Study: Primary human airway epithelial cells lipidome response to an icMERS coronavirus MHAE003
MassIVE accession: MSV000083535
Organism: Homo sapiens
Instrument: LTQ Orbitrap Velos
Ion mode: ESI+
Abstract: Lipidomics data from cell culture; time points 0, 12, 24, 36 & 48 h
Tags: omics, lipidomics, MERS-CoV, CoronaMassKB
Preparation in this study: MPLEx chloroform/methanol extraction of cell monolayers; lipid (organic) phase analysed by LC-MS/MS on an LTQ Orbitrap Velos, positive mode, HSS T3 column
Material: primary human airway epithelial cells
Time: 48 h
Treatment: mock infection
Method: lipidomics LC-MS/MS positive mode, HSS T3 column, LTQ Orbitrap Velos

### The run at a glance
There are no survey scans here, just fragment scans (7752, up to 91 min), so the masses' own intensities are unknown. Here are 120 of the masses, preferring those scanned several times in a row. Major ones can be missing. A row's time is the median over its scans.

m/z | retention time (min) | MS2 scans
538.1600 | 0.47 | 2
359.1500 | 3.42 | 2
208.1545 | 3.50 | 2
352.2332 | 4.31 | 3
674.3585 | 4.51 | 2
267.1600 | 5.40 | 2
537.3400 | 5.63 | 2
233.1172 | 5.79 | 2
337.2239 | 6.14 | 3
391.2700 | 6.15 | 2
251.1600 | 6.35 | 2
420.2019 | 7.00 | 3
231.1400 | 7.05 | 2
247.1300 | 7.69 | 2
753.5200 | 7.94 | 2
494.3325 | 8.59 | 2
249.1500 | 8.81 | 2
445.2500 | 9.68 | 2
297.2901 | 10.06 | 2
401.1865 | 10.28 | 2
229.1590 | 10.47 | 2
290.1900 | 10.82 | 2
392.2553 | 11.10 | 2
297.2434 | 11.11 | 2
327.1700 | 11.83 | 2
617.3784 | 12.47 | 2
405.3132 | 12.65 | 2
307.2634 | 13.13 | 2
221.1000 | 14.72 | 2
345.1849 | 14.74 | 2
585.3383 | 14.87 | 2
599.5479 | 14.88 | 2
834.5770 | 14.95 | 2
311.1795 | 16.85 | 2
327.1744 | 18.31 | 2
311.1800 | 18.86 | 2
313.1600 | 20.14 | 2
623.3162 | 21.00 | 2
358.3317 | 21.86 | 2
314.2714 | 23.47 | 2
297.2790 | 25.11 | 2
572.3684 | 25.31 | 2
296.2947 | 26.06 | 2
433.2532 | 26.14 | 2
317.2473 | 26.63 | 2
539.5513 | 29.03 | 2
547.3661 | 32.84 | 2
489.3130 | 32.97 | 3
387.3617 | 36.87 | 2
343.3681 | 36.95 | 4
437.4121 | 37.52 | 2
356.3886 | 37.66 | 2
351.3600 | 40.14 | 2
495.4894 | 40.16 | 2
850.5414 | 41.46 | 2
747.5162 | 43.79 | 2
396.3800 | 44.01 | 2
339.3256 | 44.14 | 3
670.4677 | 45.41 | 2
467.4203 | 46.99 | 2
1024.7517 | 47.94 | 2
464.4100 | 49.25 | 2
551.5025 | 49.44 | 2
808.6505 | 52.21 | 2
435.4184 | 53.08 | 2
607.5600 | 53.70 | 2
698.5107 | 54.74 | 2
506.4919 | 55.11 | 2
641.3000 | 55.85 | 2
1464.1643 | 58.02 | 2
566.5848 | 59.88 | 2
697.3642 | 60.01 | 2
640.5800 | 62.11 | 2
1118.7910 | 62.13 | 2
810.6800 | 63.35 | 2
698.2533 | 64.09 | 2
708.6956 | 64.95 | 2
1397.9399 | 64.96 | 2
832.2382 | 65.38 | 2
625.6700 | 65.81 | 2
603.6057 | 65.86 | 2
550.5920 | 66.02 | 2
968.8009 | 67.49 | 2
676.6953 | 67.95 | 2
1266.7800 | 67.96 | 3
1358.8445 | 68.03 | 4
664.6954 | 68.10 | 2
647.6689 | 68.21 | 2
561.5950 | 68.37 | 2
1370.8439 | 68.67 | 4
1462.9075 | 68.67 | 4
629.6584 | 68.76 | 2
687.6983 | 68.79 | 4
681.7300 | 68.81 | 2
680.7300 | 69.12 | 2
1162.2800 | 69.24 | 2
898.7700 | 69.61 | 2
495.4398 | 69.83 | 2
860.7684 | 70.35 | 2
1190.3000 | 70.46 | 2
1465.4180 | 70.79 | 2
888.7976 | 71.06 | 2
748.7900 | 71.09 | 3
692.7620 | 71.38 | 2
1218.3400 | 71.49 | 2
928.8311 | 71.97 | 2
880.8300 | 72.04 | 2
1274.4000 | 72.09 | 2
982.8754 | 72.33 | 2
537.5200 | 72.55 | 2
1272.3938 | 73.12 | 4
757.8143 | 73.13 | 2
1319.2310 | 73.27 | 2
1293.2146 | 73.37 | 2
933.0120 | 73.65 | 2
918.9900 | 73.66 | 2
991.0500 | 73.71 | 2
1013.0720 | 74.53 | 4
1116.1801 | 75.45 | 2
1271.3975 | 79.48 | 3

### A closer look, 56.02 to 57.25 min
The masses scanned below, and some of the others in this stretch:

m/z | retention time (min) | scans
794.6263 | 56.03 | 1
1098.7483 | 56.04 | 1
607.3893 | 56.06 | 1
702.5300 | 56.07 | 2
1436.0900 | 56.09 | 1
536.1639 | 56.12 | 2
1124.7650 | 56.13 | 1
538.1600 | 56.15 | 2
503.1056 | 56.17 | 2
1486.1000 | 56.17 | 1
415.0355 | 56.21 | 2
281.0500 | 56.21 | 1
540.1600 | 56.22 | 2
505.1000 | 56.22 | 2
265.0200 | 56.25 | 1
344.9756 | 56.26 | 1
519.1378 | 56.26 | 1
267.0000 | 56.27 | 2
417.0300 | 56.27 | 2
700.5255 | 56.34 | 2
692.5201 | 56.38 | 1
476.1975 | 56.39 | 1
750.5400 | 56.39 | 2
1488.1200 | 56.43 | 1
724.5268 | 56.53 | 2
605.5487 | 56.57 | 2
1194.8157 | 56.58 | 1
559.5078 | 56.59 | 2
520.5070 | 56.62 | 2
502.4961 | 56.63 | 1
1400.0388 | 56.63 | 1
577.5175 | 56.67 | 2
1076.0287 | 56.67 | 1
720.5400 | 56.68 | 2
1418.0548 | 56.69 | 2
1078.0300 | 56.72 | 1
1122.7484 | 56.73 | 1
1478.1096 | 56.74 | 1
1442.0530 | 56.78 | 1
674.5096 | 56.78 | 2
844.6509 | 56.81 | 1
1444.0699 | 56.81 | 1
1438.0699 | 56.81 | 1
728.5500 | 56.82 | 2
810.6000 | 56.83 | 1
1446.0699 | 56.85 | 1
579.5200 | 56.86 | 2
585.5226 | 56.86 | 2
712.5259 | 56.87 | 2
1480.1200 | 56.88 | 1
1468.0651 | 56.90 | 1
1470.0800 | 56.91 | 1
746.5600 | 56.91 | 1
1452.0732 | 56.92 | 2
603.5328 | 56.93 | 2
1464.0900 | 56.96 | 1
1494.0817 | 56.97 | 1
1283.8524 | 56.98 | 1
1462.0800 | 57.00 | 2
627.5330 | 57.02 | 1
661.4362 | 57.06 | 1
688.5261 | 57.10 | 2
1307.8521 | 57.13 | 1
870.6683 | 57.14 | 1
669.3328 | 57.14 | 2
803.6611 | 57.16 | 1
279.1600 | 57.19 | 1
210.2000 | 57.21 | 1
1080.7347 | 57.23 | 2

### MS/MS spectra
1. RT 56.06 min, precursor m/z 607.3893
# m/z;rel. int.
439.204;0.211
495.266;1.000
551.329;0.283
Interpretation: Ion C38H56O4P+, likely [M+H]+ of C38H55O4P; structure open.
Possible structures for C38H55O4P [M+H]+ (probability):
CC(C)(C)c1ccc(OP(=O)(Oc2ccc(C(C)(C)C)cc2C(C)(C)C)Oc2ccc(C(C)(C)C)cc2C(C)(C)C)cc1 (in silico) (0.16)
(2-tert-butylphenyl) bis(2,4-ditert-butylphenyl) phosphate, CC(C)(C)c1ccc(OP(=O)(Oc2ccccc2C(C)(C)C)Oc2ccc(C(C)(C)C)cc2C(C)(C)C)c(C(C)(C)C)c1 (0.04)
other (0.80)
Peaks:
439.204: C26H32O4P+
495.266: C30H40O4P+
551.329: C34H48O4P+

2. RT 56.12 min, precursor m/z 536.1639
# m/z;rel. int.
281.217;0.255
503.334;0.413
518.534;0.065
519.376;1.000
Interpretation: Likely siloxane background ion. This scan alone may not settle the call.

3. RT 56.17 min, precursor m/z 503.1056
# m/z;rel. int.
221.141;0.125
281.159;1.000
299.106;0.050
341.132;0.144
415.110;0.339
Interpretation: Likely siloxane background ion. This scan alone may not settle the call.

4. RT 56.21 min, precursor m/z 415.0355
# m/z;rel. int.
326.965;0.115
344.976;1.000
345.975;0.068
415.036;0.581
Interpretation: Likely inorganic or metal-containing ion.

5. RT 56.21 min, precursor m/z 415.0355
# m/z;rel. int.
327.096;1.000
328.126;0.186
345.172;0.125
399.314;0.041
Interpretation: Likely inorganic or metal-containing ion. This scan alone may not settle the call.

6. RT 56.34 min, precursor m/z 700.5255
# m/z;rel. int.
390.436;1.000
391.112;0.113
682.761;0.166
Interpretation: Tentative composition C39H75NO7P+.

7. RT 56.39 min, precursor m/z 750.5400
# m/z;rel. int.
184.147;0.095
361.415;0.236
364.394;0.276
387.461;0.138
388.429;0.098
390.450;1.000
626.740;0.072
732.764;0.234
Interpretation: Ion formula C43H77NO7P+; adduct and structure open. This scan alone may not settle the call. Some main peaks are unassigned, so the spectrum may be mixed.

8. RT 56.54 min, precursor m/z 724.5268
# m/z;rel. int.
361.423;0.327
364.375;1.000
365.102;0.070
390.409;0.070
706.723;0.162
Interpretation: Ion formula C41H75NO7P+; adduct and structure open. This scan alone may not settle the call. Some main peaks are unassigned, so the spectrum may be mixed.

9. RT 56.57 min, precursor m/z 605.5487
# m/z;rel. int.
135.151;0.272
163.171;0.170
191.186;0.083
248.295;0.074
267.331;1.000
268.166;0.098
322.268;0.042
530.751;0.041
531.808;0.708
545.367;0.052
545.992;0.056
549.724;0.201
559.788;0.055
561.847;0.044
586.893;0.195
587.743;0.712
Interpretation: Ion formula C39H73O4+; adduct and structure open. This scan alone may not settle the call.

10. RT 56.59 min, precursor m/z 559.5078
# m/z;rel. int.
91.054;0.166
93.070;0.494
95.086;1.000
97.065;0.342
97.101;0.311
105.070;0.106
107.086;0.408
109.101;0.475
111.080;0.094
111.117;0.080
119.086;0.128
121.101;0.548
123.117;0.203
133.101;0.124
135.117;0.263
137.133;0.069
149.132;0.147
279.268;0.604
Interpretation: Tentative composition C37H67O3+. Another ion of the same compound would help confirm this.
Peaks:
91.054: C7H7+
93.070: C7H9+
95.086: C7H11+
97.065: C6H9O+
97.101: C7H13+
105.070: C8H9+
107.086: C8H11+
109.101: C8H13+
111.080: C7H11O+
111.117: C8H15+
119.086: C9H11+
121.101: C9H13+
123.117: C9H15+
133.101: C10H13+
135.117: C10H15+
137.133: C10H17+
149.132: C11H17+
279.268: C19H35O+

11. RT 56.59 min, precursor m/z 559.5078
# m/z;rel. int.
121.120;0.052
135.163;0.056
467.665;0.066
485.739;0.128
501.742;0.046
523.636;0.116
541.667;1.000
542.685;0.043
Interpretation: Tentative composition C37H67O3+. Another ion of the same compound would help confirm this. Some main peaks are unassigned, so the spectrum may be mixed.

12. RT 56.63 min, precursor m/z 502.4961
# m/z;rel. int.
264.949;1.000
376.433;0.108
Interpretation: Tentative composition C34H64NO+. Another ion of the same compound would help confirm this.

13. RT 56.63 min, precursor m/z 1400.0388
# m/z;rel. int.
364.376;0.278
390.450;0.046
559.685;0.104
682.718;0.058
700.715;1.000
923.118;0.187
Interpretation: Tentative composition C78H149N2O14P2+. Another ion of the same compound would help confirm this. Some main peaks are unassigned, so the spectrum may be mixed.

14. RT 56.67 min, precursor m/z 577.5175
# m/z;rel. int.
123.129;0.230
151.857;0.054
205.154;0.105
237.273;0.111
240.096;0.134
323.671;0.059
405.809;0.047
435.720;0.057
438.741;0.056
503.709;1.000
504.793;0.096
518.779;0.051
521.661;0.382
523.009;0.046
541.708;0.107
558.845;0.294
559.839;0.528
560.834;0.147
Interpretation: Ion formula C37H69O4+; adduct and structure open. This scan alone may not settle the call.

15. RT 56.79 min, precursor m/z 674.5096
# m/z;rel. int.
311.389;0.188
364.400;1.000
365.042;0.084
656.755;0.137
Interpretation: Tentative composition C37H73NO7P+. Some main peaks are unassigned, so the spectrum may be mixed.

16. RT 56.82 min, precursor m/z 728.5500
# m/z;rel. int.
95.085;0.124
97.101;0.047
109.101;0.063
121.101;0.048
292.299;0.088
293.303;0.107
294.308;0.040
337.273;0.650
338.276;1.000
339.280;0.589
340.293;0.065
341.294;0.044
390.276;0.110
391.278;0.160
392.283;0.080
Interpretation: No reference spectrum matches. Formula: undetermined. Fragments with one fitting formula: 109.101 C8H13+, 95.085 C7H11+.

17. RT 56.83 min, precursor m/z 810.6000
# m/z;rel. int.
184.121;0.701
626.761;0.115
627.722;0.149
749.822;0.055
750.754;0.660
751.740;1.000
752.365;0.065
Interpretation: Tentative composition C46H85NO8P+. This scan alone may not settle the call. Some main peaks are unassigned, so the spectrum may be mixed.

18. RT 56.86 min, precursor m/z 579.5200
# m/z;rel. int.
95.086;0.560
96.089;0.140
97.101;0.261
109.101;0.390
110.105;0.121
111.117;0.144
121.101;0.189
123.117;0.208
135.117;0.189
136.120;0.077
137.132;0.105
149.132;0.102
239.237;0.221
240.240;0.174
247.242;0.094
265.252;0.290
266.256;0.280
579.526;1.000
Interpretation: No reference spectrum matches. Formula: undetermined. Fragments with one fitting formula: 149.132 C11H17+, 137.132 C10H17+, 135.117 C10H15+, 123.117 C9H15+, 121.101 C9H13+, 111.117 C8H15+, 109.101 C8H13+, 97.101 C7H13+, 95.086 C7H11+.

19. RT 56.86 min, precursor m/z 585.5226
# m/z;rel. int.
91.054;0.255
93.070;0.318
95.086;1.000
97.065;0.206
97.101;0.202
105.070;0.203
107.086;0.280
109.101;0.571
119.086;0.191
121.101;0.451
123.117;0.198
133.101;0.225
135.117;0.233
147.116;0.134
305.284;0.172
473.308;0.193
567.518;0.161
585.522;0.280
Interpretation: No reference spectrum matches. Formula candidates: C39H69O3+, score 0.58. Top candidate: [M+H]+ of C39H68O3. Assuming C39H69O3+: assigned ions: 305.284 C21H37O+, 147.116 C11H15+, 135.117 C10H15+, 133.101 C10H13+, 123.117 C9H15+, 121.101 C9H13+, 119.086 C9H11+, 109.101 C8H13+, 107.086 C8H11+, 105.070 C8H9+, 97.101 C7H13+, 97.065 C6H9O+, 95.086 C7H11+, 93.070 C7H9+, 91.054 C7H7+.

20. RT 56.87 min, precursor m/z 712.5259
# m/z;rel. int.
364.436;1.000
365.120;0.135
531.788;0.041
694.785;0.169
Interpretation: Ion formula C40H75NO7P+; adduct and structure open. This scan alone may not settle the call. Some main peaks are unassigned, so the spectrum may be mixed.

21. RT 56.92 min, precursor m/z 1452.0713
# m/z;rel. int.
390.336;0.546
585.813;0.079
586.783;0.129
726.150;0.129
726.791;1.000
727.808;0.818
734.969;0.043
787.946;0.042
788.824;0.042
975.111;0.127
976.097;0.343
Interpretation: Tentative composition C82H153N2O14P2+. Another ion of the same compound would help confirm this. Some main peaks are unassigned, so the spectrum may be mixed.

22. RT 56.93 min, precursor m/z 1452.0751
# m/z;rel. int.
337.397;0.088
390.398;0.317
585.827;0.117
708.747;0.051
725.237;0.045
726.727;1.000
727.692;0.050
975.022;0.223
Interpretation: Tentative composition C82H153N2O14P2+. Another ion of the same compound would help confirm this. Some main peaks are unassigned, so the spectrum may be mixed.

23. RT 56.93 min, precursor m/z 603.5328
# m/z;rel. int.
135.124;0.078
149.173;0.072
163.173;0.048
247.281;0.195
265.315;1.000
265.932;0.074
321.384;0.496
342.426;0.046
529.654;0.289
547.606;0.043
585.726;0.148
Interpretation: Ion formula C39H71O4+; adduct and structure open. This scan alone may not settle the call. Some main peaks are unassigned, so the spectrum may be mixed.

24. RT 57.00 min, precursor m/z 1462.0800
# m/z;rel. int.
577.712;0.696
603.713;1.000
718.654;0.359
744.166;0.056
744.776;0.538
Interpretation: Tentative composition C78H156N2NaO16P2+. Another ion of the same compound would help confirm this. Some main peaks are unassigned, so the spectrum may be mixed.

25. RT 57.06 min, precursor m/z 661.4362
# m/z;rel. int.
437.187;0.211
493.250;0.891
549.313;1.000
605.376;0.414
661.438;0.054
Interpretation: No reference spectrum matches. Formula candidates: C42H62O4P+, score 0.28. Losses from the precursor: C4H8 to 605.376.

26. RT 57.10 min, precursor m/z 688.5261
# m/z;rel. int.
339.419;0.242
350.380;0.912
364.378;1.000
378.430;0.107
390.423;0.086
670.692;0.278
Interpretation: Ion formula C38H75NO7P+; adduct and structure open. This scan alone may not settle the call. Some main peaks are unassigned, so the spectrum may be mixed.

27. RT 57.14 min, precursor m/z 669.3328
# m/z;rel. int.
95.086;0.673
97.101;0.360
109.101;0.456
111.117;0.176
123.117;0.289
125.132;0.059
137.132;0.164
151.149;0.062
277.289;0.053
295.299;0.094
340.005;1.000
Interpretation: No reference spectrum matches. Formula: undetermined. Fragments with one fitting formula: 151.149 C11H19+, 137.132 C10H17+, 125.132 C9H17+, 123.117 C9H15+, 111.117 C8H15+, 109.101 C8H13+, 97.101 C7H13+, 95.086 C7H11+.

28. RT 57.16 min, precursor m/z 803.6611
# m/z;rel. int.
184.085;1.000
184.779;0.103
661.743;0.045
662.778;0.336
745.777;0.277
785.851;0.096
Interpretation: Probably SM 40:1;O3, C45H91N2O7P, as [M+H]+. This scan alone may not settle the call.

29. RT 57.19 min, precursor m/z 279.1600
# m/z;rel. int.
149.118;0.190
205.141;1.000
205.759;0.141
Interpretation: Tentative composition C16H23O4+. This scan alone may not settle the call. Some main peaks are unassigned, so the spectrum may be mixed.

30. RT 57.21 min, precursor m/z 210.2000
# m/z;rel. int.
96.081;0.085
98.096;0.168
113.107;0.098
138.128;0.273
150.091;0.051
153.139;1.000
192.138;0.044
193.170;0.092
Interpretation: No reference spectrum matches. Formula: undetermined.

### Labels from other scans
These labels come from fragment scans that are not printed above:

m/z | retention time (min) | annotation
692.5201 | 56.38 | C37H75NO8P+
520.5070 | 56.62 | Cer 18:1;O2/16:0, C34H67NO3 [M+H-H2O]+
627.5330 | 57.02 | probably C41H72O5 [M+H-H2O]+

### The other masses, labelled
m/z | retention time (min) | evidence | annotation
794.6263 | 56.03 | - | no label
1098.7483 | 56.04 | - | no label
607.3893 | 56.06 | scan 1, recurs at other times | probably C38H55O4P [M+H]+ (perhaps background, or a peak's tail)
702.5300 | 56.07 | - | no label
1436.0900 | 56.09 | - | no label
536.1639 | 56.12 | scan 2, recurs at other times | probably a siloxane background ion (perhaps background, or a peak's tail)
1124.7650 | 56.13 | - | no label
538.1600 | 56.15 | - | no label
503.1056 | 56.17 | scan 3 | probably a siloxane background ion
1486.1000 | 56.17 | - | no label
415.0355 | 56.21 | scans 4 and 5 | probably an inorganic or metal-containing ion
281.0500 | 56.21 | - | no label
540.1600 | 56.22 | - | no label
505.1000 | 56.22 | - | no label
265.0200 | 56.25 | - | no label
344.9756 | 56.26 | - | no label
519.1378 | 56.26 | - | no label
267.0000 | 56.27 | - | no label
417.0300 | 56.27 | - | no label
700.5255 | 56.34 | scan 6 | tentatively C39H75NO7P+
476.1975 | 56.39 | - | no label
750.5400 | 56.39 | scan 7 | probably C43H77NO7P+ (the spectrum may be mixed)
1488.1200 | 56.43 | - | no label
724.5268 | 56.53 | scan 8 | probably C41H75NO7P+ (the spectrum may be mixed)
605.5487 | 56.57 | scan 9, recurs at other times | probably C39H73O4+ (perhaps background, or a peak's tail)
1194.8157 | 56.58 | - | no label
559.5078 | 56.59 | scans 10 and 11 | tentatively C37H67O3+
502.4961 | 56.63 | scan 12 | tentatively C34H64NO+
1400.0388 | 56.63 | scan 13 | tentatively C78H149N2O14P2+ (the spectrum may be mixed)
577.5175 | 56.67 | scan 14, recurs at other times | probably C37H69O4+ (perhaps background, or a peak's tail)
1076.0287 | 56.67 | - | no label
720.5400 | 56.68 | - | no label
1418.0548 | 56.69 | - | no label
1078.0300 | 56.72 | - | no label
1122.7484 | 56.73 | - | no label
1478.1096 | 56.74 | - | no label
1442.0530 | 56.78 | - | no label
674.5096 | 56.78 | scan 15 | tentatively C37H73NO7P+ (the spectrum may be mixed)
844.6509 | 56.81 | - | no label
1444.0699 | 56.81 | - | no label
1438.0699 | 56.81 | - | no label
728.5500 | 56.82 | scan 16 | no label
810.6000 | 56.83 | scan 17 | tentatively C46H85NO8P+ (the spectrum may be mixed)
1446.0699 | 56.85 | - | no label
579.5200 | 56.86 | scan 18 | no label
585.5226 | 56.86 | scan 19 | no label
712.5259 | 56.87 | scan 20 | probably C40H75NO7P+ (the spectrum may be mixed)
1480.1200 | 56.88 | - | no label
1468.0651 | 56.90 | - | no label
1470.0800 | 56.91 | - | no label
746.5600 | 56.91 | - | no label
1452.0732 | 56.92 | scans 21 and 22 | tentatively C82H153N2O14P2+ (the spectrum may be mixed)
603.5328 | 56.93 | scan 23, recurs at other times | probably C39H71O4+ (the spectrum may be mixed) (perhaps background, or a peak's tail)
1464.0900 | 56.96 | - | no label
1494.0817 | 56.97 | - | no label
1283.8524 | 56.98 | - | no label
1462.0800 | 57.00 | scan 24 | tentatively C78H156N2NaO16P2+ (the spectrum may be mixed)
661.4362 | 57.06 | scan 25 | no label
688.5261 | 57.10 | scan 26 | probably C38H75NO7P+ (the spectrum may be mixed)
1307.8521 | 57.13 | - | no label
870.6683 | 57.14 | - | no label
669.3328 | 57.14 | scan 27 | no label
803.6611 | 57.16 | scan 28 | likely SM 40:1;O3, C45H91N2O7P [M+H]+
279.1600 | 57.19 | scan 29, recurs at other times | tentatively C16H23O4+ (the spectrum may be mixed) (perhaps background, or a peak's tail)
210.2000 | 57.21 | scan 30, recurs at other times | no label (perhaps background, or a peak's tail)
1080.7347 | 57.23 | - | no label